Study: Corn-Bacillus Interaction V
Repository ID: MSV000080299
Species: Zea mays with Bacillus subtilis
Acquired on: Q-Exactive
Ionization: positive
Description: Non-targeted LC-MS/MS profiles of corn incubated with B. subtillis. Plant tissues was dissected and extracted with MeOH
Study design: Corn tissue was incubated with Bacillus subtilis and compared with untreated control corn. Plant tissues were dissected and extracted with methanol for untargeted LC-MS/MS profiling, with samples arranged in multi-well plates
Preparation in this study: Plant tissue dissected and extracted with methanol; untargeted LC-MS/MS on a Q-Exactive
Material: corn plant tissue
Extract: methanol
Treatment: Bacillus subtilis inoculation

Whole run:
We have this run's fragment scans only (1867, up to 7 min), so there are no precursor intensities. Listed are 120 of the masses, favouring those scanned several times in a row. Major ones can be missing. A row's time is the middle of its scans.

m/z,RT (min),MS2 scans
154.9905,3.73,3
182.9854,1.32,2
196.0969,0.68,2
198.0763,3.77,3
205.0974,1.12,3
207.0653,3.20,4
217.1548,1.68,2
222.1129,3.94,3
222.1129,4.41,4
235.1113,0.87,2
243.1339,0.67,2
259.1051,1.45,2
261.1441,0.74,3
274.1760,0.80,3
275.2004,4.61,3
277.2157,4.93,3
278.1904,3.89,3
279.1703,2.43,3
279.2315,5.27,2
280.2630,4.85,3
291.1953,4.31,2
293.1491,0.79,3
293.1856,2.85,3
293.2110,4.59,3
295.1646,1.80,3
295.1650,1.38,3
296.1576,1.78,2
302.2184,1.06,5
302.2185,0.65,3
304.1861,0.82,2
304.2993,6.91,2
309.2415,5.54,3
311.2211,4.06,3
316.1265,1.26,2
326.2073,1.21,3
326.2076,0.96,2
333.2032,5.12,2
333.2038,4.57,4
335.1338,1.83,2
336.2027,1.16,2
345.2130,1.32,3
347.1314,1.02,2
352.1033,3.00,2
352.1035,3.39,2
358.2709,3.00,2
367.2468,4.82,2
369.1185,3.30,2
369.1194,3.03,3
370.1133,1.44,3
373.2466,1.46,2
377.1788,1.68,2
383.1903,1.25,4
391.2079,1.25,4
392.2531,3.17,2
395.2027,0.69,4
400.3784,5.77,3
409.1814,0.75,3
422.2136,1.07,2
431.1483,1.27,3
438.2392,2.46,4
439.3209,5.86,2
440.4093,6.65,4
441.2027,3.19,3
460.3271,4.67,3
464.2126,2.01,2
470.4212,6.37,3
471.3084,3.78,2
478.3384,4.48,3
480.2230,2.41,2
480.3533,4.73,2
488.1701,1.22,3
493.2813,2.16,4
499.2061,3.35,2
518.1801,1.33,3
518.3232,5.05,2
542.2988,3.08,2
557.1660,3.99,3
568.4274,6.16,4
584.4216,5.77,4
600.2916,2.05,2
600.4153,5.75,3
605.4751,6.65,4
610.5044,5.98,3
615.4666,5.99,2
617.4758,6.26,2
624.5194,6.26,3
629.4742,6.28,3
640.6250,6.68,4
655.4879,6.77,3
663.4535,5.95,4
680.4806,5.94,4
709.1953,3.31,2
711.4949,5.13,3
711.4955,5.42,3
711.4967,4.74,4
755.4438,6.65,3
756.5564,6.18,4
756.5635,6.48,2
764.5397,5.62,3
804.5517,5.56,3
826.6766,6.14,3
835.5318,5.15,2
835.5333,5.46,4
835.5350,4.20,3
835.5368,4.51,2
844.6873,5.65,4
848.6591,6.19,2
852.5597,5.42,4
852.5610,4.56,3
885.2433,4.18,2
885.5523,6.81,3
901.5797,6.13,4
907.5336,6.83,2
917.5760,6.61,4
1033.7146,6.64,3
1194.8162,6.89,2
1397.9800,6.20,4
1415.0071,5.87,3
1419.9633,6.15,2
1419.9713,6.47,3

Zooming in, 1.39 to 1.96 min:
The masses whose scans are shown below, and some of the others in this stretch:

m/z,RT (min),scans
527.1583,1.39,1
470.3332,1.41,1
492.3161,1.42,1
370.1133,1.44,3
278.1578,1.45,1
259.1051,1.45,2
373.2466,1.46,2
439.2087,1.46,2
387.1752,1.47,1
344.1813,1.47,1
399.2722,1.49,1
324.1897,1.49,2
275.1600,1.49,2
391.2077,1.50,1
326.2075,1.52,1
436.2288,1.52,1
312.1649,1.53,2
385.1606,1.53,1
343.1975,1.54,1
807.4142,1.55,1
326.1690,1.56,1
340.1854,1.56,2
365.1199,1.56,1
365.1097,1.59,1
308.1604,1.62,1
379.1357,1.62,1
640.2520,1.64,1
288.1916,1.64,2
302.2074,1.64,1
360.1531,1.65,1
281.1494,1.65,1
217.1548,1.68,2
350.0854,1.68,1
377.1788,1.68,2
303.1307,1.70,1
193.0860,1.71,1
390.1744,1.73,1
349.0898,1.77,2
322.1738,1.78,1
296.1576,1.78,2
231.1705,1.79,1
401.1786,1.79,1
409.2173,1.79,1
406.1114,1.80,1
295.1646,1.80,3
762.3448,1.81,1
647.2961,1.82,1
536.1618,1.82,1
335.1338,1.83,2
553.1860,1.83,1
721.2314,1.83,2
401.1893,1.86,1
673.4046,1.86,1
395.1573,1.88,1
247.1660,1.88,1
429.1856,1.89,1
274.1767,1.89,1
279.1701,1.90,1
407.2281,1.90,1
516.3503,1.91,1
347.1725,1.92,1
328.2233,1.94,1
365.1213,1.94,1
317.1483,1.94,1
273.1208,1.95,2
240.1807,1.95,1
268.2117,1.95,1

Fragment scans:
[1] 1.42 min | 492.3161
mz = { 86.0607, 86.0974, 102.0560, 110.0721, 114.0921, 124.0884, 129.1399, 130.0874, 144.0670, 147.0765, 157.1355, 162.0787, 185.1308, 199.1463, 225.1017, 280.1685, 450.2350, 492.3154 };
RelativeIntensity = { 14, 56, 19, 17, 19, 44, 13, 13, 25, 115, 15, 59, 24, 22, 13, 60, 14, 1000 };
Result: Ion C23H43N5NaO5+, likely [M+Na]+ of C23H43N5O5; structure open. This ion alone may not settle the call.
Assigned peaks: 492.3154 C23H43N5NaO5+ (precursor); 225.1017 C14H13N2O+; 162.0787 C9H10N2O+•; 147.0765 C5H11N2O3+; 114.0921 C6H12NO+; 110.0721 C5H8N3+; 86.0974 C5H12N+; 86.0607 C4H8NO+

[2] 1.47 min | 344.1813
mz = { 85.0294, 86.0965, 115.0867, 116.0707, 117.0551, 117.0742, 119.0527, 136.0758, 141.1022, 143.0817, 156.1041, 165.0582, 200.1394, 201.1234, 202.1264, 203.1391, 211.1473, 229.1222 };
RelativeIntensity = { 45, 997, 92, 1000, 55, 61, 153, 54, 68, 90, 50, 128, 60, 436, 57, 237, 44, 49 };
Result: Ion C15H26N3O6+, likely [M+H]+ of C15H25N3O6; structure open.
Candidates for C15H25N3O6 [M+H]+, with the chance of each: Asp-Ile-Pro, CCC(C)C(NC(=O)C(N)CC(=O)O)C(=O)N1CCCC1C(=O)O 7%; Asp-Leu-Pro, CC(C)CC(NC(=O)C(N)CC(=O)O)C(=O)N1CCCC1C(=O)O 7%; Leu-Asp-Pro, CC(C)CC(N)C(=O)NC(CC(=O)O)C(=O)N1CCCC1C(=O)O 4%; Ile-Asp-Pro, CCC(C)C(N)C(=O)NC(CC(=O)O)C(=O)N1CCCC1C(=O)O 4%; other 78%
Assigned peaks: 203.1391 C9H19N2O3+; 201.1234 C9H17N2O3+; 200.1394 C9H18N3O2+; 165.0582 C12H7N+•; 143.0817 C6H11N2O2+; 141.1022 C7H13N2O+; 136.0758 C8H10NO+; 117.0551 C5H9O3+; 116.0707 C5H10NO2+; 115.0867 C5H11N2O+; 86.0965 C5H12N+; 85.0294 C4H5O2+

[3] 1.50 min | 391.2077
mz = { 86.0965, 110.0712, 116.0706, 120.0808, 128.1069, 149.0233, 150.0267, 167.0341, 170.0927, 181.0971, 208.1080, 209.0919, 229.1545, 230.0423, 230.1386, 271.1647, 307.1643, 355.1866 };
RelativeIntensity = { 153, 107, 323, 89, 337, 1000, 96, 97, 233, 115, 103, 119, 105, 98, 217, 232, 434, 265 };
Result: Ion C17H31N2O8+, likely [M+H]+ of C17H30N2O8; structure open. Likely class: Carboxylic acids and derivatives. A better scan would help confirm this.
Candidates for C17H30N2O8 [M+H]+, with the chance of each: CC(C)CC(NCC(=O)C(O)C(O)C(O)CO)C(=O)N1CCCC1C(=O)O (in silico) 12%; other 88%
Assigned peaks: 355.1866 C17H27N2O6+ (2 H2O lost); 307.1643 C16H23N2O4+; 271.1647 C13H23N2O4+; 230.1386 C11H20NO4+; 229.1545 C11H21N2O3+; 209.0919 C10H13N2O3+; 181.0971 C9H13N2O2+; 167.0341 C8H7O4+; 149.0233 C8H5O3+; 128.1069 C7H14NO+; 120.0808 C8H10N+; 116.0706 C5H10NO2+; 86.0965 C5H12N+

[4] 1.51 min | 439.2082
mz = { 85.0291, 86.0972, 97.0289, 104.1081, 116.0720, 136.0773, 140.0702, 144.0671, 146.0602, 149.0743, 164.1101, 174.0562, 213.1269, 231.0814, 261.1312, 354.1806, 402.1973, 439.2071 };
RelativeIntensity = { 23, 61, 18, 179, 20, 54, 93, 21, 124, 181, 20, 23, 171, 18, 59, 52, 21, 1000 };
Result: Small ions: 97.0289 C5H5O2+, 86.0972 C5H12N+, 85.0291 C4H5O2+. Commonly read as 86.0972 (leucine or isoleucine immonium), though other structures fit. Formula: undetermined. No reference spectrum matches.

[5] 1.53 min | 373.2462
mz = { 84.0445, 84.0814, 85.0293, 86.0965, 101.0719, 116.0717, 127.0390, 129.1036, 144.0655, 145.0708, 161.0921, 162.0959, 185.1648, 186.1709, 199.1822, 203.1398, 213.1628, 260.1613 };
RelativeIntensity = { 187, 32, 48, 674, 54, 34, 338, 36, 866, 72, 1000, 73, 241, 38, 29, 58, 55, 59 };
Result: Ion C17H33N4O5+, likely [M+H]+ of C17H32N4O5; structure open.
Assigned peaks: 260.1613 C11H22N3O4+; 203.1398 C9H19N2O3+; 185.1648 C10H21N2O+; 161.0921 C6H13N2O3+; 144.0655 C6H10NO3+; 127.0390 C6H7O3+; 101.0719 C4H9N2O+; 86.0965 C5H12N+; 85.0293 C4H5O2+; 84.0445 C4H6NO+

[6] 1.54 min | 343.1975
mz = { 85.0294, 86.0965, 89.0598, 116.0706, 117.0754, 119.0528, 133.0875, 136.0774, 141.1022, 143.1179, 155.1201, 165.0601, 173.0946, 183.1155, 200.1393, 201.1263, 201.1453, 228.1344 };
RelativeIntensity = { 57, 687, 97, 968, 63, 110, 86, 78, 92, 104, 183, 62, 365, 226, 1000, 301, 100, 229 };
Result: Ion C15H27N4O5+, likely [M+H]+ of C15H26N4O5; structure open.
Assigned peaks: 228.1344 C10H18N3O3+; 201.1263 C12H15N3+•; 200.1393 C9H18N3O2+; 173.0946 C10H11N3+•; 143.1179 C7H15N2O+; 141.1022 C7H13N2O+; 116.0706 C5H10NO2+; 89.0598 C4H9O2+; 86.0965 C5H12N+; 85.0294 C4H5O2+

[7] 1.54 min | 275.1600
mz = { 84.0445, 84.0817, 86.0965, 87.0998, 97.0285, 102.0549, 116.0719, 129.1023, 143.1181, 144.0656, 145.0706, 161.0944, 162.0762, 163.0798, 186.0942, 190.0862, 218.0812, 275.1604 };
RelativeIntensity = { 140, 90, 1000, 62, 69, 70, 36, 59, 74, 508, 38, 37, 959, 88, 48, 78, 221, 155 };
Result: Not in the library, but it fragments like Leu-Glu (CC(C)CC(N)C(=O)NC(CCC(=O)O)C(=O)O) offset by +14.0157 = +CH2. That gives C12H22N2O5 ([M+H]+). The formula is firmer than the structure.
Assigned peaks: 275.1604 C12H23N2O5+ (precursor); 162.0762 C6H12NO4+; 144.0656 C6H10NO3+; 143.1181 C7H15N2O+; 129.1023 C6H13N2O+; 102.0549 C4H8NO2+; 86.0965 C5H12N+; 84.0817 C5H10N+; 84.0445 C4H6NO+

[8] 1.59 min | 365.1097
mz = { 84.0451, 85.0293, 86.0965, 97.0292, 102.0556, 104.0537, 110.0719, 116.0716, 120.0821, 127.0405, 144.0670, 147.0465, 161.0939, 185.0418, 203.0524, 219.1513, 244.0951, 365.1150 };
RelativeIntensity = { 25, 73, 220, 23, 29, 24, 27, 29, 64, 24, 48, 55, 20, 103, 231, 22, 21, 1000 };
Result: Small ions: 102.0556 C4H8NO2+, 97.0292 C5H5O2+, 86.0965 C5H12N+, 84.0451 C4H6NO+. Commonly read as 86.0965 (leucine or isoleucine immonium), though other structures fit. Formula: undetermined. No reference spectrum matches.

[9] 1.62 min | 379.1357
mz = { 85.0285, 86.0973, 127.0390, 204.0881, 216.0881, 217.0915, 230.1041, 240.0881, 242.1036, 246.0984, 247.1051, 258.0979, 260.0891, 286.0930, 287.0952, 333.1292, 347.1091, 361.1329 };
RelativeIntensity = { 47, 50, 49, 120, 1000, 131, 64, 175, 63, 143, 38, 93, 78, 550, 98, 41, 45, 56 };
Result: Ion C15H19N6O6+, likely [M+H]+ of C15H18N6O6; structure open.
Candidates for C15H18N6O6 [M+H]+, with the chance of each: COC(=O)NC(C(=O)O)C(O)Cc1c(C)nc2n(C)c3nc[nH]c3c(=O)n12 (in silico) 22%; other 78%
Assigned peaks: 347.1091 C14H15N6O5+ (CH4O lost); 333.1292 C14H17N6O4+ (CH2O2 lost); 286.0930 C13H12N5O3+ (C2H7NO3 lost); 260.0891 C9H14N3O6+; 240.0881 C12H10N5O+; 230.1041 C11H12N5O+; 216.0881 C10H10N5O+; 204.0881 C9H10N5O+; 127.0390 C6H7O3+; 86.0973 C5H12N+; 85.0285 C4H5O2+

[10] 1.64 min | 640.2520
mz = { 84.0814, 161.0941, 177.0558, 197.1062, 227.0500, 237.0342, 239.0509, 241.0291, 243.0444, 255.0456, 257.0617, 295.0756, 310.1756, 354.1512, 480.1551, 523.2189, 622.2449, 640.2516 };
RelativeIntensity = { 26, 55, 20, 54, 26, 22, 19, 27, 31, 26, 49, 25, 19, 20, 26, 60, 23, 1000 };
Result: Formula only (level 4): C30H34FN7O8, [M+H]+.
Assigned peaks: 640.2516 C30H35FN7O8+ (precursor); 622.2449 C30H33FN7O7+ (H2O lost); 310.1756 C15H24N3O4+; 255.0456 C15H8FO3+; 177.0558 C7H10FO4+; 84.0814 C5H10N+

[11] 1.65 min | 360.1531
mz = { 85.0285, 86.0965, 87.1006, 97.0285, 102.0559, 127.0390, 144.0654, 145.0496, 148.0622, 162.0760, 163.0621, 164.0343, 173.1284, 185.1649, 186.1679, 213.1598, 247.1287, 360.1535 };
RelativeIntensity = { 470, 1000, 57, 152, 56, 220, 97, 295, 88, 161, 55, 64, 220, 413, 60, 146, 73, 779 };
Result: Ion C16H23N3NaO5+, likely [M+Na]+ of C16H23N3O5; structure open. This ion alone may not settle the call.
Assigned peaks: 360.1535 C16H23N3NaO5+ (precursor); 247.1287 C10H19N2O5+; 213.1598 C11H21N2O2+; 185.1649 C10H21N2O+; 173.1284 C8H17N2O2+; 164.0343 C8H6NO3+; 162.0760 C6H12NO4+; 145.0496 C6H9O4+; 144.0654 C6H10NO3+; 127.0390 C6H7O3+; 102.0559 C4H8NO2+; 97.0285 C5H5O2+; 86.0965 C5H12N+; 85.0285 C4H5O2+

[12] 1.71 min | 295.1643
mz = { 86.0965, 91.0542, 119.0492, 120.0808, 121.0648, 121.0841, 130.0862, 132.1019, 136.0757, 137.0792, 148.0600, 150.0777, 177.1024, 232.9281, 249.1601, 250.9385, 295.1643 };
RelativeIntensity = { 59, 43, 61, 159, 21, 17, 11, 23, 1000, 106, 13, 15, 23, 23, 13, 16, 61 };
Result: Neutral formula C15H22N2O4 ([M+H]+); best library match H-Tyr-Leu-OH, SMILES CC(C)CC(NC(=O)C(N)Cc1ccc(O)cc1)C(=O)O. The spectrum does not separate it from H-Tyr-Ile-OH (CCC(C)C(NC(=O)C(N)Cc1ccc(O)cc1)C(=O)O). Belongs to Organic acids and derivatives / Carboxylic acids and derivatives.
Assigned peaks: 295.1643 C15H23N2O4+ (precursor); 249.1601 C14H21N2O2+ (CH2O2 lost); 177.1024 C10H13N2O+; 136.0757 C8H10NO+; 132.1019 C6H14NO2+; 130.0862 C6H12NO2+; 121.0648 C8H9O+; 120.0808 C8H10N+; 119.0492 C8H7O+; 91.0542 C7H7+; 86.0965 C5H12N+

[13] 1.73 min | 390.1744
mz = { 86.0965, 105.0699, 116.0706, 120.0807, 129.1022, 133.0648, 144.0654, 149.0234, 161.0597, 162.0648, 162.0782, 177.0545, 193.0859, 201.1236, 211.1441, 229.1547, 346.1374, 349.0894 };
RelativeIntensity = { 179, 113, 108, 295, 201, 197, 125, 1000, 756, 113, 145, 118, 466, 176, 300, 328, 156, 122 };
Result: Composition C17H28NO9+; not identified further.
Assigned peaks: 193.0859 C11H13O3+; 177.0545 C10H9O3+; 161.0597 C10H9O2+; 149.0234 C8H5O3+; 133.0648 C9H9O+; 105.0699 C8H9+

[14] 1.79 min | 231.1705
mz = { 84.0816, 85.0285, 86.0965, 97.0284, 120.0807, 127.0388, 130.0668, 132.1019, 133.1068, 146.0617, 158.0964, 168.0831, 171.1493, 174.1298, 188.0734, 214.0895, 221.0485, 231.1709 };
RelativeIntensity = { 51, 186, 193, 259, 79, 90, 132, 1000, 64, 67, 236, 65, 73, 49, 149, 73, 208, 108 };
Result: Ion C11H23N2O3+, likely [M+H]+ of C11H22N2O3; structure open. Likely class: Carboxylic acids and derivatives.
Candidates for C11H22N2O3 [M+H]+, with the chance of each: 2-(5-aminopentanoylamino)-4-methylpentanoic acid, CC(C)CC(NC(=O)CCCCN)C(=O)O 14%; Valylleucine, CC(C)CC(NC(=O)C(N)C(C)C)C(=O)O 10%; other 76%
Assigned peaks: 231.1709 C11H23N2O3+ (precursor); 171.1493 C9H19N2O+ (C2H4O2 lost); 132.1019 C6H14NO2+ (C5H9NO lost); 127.0388 C6H7O3+; 120.0807 C8H10N+; 97.0284 C5H5O2+; 86.0965 C5H12N+; 85.0285 C4H5O2+; 84.0816 C5H10N+

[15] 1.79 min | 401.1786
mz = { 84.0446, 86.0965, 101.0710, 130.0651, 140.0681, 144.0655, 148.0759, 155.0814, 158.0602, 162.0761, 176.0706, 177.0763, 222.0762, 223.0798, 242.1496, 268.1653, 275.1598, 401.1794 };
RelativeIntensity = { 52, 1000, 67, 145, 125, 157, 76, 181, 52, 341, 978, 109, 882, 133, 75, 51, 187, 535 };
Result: Ion formula probably C18H26N4NaO5+. This ion alone may not settle the call.
Assigned peaks: 401.1794 C18H26N4NaO5+ (precursor); 275.1598 C12H23N2O5+; 268.1653 C13H22N3O3+; 242.1496 C11H20N3O3+; 222.0762 C11H12NO4+; 176.0706 C10H10NO2+; 162.0761 C6H12NO4+; 158.0602 C10H8NO+; 155.0814 C7H11N2O2+; 148.0759 C9H10NO+; 144.0655 C6H10NO3+; 140.0681 C5H11NNaO2+; 130.0651 C9H8N+; 101.0710 C4H9N2O+; 86.0965 C5H12N+; 84.0446 C4H6NO+

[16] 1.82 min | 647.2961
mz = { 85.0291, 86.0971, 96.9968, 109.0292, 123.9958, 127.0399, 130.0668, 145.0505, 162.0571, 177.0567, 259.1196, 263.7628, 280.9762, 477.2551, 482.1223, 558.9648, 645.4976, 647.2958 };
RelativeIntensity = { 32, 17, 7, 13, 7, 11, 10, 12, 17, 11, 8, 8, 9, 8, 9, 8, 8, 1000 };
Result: Small ions: 109.0292 C6H5O2+, 86.0971 C5H12N+, 85.0291 C4H5O2+. Commonly read as 86.0971 (leucine or isoleucine immonium), though other structures fit. Formula: undetermined. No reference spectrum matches.

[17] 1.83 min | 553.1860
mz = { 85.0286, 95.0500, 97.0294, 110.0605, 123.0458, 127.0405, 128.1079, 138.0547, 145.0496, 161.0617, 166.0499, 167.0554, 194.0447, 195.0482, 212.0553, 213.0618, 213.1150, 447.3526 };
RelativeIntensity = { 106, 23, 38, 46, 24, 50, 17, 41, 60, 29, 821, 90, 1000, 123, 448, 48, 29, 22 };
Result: Tentatively DIBOA dihexose, COc1ccc2c(c1)OC(OC1OC(CO)C(O)C(OC3OC(CO)C(O)C(O)C3O)C1O)C(=O)N2O or a related isomer (C21H29NO15, [M+NH4]+). Likely class: Benzoxazines.
Candidates for C21H29NO15 [M+NH4]+, with the chance of each: DIBOA dihexose, COc1ccc2c(c1)OC(OC1OC(CO)C(O)C(OC3OC(CO)C(O)C(O)C3O)C1O)C(=O)N2O 26%; COc1ccc2c(c1)OC(OC1OC(CO)C(O)C(O)C1O)C(=O)N2OC1OC(CO)C(O)C(O)C1O 13%; COc1ccc2c(c1)OC(OC1OC(COC3OC(CO)C(O)C(O)C3O)C(O)C(O)C1O)C(=O)N2O (in silico) 5%; COc1ccc2c(c1)OC(OC1OC(CO)C(OC3OC(CO)C(O)C(O)C3O)C(O)C1O)C(=O)N2O (in silico) 3%; DIMBOA + O-Hex-Hex, COc1ccc2c(c1)OC(OC1OC(CO)C(O)C(O)C1OC1OC(CO)C(O)C(O)C1O)C(=O)N2O (in silico) 3%; other 50%
Assigned peaks: 212.0553 C9H10NO5+; 194.0447 C9H8NO4+; 166.0499 C8H8NO3+; 145.0496 C6H9O4+; 138.0547 C7H8NO2+; 110.0605 C6H8NO+; 85.0286 C4H5O2+

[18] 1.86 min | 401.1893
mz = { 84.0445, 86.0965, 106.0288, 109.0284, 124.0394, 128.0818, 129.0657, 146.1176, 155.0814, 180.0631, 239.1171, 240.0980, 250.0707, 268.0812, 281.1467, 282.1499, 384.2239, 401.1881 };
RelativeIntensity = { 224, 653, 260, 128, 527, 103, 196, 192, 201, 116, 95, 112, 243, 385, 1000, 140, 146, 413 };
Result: Ion formula probably C16H30N2NaO8+. This ion alone may not settle the call.
Assigned peaks: 401.1881 C16H30N2NaO8+ (precursor); 281.1467 C12H22N2NaO4+; 180.0631 C7H11NNaO3+; 155.0814 C7H11N2O2+; 146.1176 C7H16NO2+; 129.0657 C5H9N2O2+; 124.0394 C6H6NO2+; 109.0284 C6H5O2+; 106.0288 C6H4NO+; 86.0965 C5H12N+; 84.0445 C4H6NO+

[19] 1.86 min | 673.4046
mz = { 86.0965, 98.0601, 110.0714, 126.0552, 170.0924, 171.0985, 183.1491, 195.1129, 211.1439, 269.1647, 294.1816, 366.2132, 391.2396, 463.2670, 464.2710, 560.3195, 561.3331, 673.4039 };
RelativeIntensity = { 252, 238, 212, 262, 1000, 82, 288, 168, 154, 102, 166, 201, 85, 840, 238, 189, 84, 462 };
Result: Small ions: 126.0552 C6H8NO2+, 98.0601 C5H8NO+, 86.0965 C5H12N+. Commonly read as 86.0965 (leucine or isoleucine immonium), though other structures fit. Formula: undetermined. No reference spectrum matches.

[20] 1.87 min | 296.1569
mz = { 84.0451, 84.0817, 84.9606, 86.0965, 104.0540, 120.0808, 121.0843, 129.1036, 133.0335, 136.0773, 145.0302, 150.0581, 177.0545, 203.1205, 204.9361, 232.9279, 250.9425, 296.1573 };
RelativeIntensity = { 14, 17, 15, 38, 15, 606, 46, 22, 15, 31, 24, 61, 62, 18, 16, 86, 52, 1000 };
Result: Ion C12H23N3NaO4+, likely [M+Na]+ of C12H23N3O4; structure open. Likely class: Carboxylic acids and derivatives. This ion alone may not settle the call.
Assigned peaks: 296.1573 C12H23N3NaO4+ (precursor); 120.0808 C8H10N+; 86.0965 C5H12N+

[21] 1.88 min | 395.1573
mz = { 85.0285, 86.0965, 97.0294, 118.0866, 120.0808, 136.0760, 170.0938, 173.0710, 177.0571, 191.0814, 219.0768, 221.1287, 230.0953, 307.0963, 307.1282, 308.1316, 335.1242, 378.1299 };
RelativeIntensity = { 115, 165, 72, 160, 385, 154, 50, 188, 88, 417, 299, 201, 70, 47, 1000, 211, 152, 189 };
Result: Mass differences fit NH3 to 378.1299. Candidate ion formulas, none certain: C17H23N4O7+, score 0.67; C20H24N2NaO5+, score 0.14. Under C17H23N4O7+: assigned ions: 378.1299 C17H20N3O7+, 335.1242 C16H19N2O6+, 307.1282 C15H19N2O5+, 221.1287 C12H17N2O2+, 219.0768 C11H11N2O3+, 191.0814 C10H11N2O2+, 173.0710 C10H9N2O+, 136.0760 C8H10NO+, 120.0808 C8H10N+, 118.0866 C5H12NO2+, 86.0965 C5H12N+, 85.0285 C4H5O2+. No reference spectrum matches.

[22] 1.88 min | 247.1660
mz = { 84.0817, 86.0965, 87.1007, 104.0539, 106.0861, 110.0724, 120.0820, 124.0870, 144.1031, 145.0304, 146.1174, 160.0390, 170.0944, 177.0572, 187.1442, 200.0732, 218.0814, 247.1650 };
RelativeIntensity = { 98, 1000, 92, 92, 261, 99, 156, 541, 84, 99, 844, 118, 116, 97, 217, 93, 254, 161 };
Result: Ion formula probably C11H23N2O4+. Likely class: Carboxylic acids and derivatives.
Assigned peaks: 247.1650 C11H23N2O4+ (precursor); 187.1442 C9H19N2O2+ (C2H4O2 lost); 146.1174 C7H16NO2+; 106.0861 C4H12NO2+; 86.0965 C5H12N+; 84.0817 C5H10N+

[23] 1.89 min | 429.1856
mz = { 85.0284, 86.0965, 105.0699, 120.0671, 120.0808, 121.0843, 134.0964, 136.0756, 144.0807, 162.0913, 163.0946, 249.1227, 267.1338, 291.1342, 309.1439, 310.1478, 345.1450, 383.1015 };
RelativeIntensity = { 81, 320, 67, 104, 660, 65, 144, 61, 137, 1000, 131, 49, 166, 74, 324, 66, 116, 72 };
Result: Mass differences fit C6H10O5 to 267.1338. Small ions: 144.0807 C10H10N+, 134.0964 C9H12N+, 120.0808 C8H10N+, 105.0699 C8H9+, 86.0965 C5H12N+, 85.0284 C4H5O2+. Commonly read as 120.0808 (phenylalanine immonium), 86.0965 (leucine or isoleucine immonium), though other structures fit. Formula: undetermined. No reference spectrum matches.

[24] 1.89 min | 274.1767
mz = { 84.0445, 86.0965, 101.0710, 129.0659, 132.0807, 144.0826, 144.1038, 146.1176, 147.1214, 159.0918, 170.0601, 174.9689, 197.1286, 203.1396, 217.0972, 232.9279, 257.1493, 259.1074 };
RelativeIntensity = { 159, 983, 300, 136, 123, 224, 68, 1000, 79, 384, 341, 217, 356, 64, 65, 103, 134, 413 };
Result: Ion formula probably C12H24N3O4+. Likely class: Carboxylic acids and derivatives.
Assigned peaks: 257.1493 C12H21N2O4+ (NH3 lost); 203.1396 C9H19N2O3+ (C3H5NO lost); 197.1286 C10H17N2O2+ (C2H7NO2 lost); 159.0918 C10H11N2+; 146.1176 C7H16NO2+; 132.0807 C9H10N+; 129.0659 C5H9N2O2+; 101.0710 C4H9N2O+; 86.0965 C5H12N+; 84.0445 C4H6NO+

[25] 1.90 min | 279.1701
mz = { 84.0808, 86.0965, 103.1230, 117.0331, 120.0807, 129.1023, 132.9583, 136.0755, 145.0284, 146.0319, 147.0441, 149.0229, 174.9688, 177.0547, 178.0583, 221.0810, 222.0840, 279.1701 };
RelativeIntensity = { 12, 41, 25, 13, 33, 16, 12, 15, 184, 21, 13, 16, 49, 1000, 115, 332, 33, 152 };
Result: Ion formula probably C15H23N2O3+. Likely class: Cinnamic acids and derivatives.
Assigned peaks: 279.1701 C15H23N2O3+ (precursor); 177.0547 C10H9O3+; 145.0284 C9H5O2+; 86.0965 C5H12N+

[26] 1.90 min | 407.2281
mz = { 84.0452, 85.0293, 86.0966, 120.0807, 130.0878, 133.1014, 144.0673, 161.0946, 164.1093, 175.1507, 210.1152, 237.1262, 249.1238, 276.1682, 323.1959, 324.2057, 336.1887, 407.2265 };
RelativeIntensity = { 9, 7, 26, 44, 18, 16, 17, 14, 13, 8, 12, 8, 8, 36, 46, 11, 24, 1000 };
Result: Small ions: 133.1014 C10H13+, 120.0807 C8H10N+, 86.0966 C5H12N+, 85.0293 C4H5O2+, 84.0452 C4H6NO+. Commonly read as 120.0807 (phenylalanine immonium), 86.0966 (leucine or isoleucine immonium), 84.0452 (glutamate or glutamine fragment), though other structures fit. Formula: undetermined. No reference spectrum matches.

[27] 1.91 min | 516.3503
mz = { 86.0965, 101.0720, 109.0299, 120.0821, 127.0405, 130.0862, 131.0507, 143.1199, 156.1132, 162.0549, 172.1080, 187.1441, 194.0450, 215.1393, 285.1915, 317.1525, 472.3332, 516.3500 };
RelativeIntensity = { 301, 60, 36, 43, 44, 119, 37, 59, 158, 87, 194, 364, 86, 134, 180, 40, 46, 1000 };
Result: Ion C23H46N7O6+, likely [M+H]+ of C23H45N7O6; structure open.
Assigned peaks: 516.3500 C23H46N7O6+ (precursor); 285.1915 C13H25N4O3+; 215.1393 C10H19N2O3+; 194.0450 C9H8NO4+; 187.1441 C9H19N2O2+; 172.1080 C7H14N3O2+; 162.0549 C9H8NO2+; 156.1132 C7H14N3O+; 130.0862 C6H12NO2+; 86.0965 C5H12N+

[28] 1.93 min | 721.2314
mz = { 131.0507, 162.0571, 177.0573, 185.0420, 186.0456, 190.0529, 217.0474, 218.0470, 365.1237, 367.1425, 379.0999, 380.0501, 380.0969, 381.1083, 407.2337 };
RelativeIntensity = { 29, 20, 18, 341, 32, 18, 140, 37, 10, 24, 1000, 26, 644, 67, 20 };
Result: Ion formula probably C32H42NaO17+.
Assigned peaks: 380.0969 C14H20O12+•; 379.0999 C16H20NaO9+; 217.0474 C10H10NaO4+; 185.0420 C6H10NaO5+

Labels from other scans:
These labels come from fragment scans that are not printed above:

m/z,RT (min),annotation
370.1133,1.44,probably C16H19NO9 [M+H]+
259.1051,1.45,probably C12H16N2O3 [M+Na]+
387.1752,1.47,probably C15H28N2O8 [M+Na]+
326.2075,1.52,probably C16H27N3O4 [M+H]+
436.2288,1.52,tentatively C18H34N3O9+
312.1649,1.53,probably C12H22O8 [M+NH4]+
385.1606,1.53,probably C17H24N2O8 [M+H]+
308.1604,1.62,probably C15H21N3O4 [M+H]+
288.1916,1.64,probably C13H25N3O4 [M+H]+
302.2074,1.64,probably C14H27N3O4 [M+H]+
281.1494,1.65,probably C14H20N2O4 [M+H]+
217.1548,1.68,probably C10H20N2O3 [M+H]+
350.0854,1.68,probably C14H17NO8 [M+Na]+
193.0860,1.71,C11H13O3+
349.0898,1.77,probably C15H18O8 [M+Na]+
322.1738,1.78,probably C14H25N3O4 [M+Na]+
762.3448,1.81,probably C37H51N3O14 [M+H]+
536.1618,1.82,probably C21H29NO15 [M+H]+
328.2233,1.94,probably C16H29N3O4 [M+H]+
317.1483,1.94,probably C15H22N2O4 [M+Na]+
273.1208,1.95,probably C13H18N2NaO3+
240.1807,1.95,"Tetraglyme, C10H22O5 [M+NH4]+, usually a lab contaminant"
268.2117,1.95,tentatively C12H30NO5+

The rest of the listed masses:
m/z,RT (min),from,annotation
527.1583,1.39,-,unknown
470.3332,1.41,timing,probably [M+H]+ of the molecule that gives 492.3161 (C23H43N5O5)
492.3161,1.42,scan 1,probably C23H43N5O5 [M+Na]+
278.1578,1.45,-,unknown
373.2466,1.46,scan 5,probably C17H32N4O5 [M+H]+
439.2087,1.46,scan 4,unknown
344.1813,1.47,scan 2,probably C15H25N3O6 [M+H]+
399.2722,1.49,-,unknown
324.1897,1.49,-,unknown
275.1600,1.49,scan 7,probably C12H22N2O5 [M+H]+
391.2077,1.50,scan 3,probably C17H30N2O8 [M+H]+
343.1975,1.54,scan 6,probably C15H26N4O5 [M+H]+
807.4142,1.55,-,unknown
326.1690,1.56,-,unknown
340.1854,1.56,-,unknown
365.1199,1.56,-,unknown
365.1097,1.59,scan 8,unknown
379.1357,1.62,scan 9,probably C15H18N6O6 [M+H]+
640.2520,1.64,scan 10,probably C30H34FN7O8 [M+H]+
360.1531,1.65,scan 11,probably C16H23N3O5 [M+Na]+
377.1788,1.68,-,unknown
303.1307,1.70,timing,probably [M+Na]+ of the molecule that gives 281.1494 (C14H20N2O4)
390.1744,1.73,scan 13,C17H28NO9+
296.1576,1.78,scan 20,probably C12H23N3O4 [M+Na]+
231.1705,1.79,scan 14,probably C11H22N2O3 [M+H]+
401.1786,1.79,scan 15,tentatively C18H26N4NaO5+
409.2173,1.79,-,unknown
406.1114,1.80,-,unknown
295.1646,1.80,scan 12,"putatively H-Tyr-Leu-OH or an isomer, C15H22N2O4 [M+H]+"
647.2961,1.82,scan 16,unknown
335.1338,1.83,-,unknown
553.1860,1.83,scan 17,"tentatively DIBOA dihexose or an isomer, C21H29NO15 [M+NH4]+"
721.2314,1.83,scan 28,tentatively C32H42NaO17+
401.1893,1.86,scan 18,tentatively C16H30N2NaO8+
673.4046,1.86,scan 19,unknown
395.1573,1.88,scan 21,unknown
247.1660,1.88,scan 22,tentatively C11H23N2O4+
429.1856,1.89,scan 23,unknown
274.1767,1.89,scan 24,tentatively C12H24N3O4+
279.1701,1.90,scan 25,tentatively C15H23N2O3+
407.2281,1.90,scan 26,unknown
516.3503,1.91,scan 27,probably C23H45N7O6 [M+H]+
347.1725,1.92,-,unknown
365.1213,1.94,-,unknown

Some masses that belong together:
- At 1.42 min, 2 masses probably come from one molecule, C23H43N5O5: 492.3161 [M+Na]+ and 470.3332 [M+H]+.
- At 1.65 min, 2 masses probably come from one molecule, C14H20N2O4: 281.1494 [M+H]+ and 303.1307 [M+Na]+.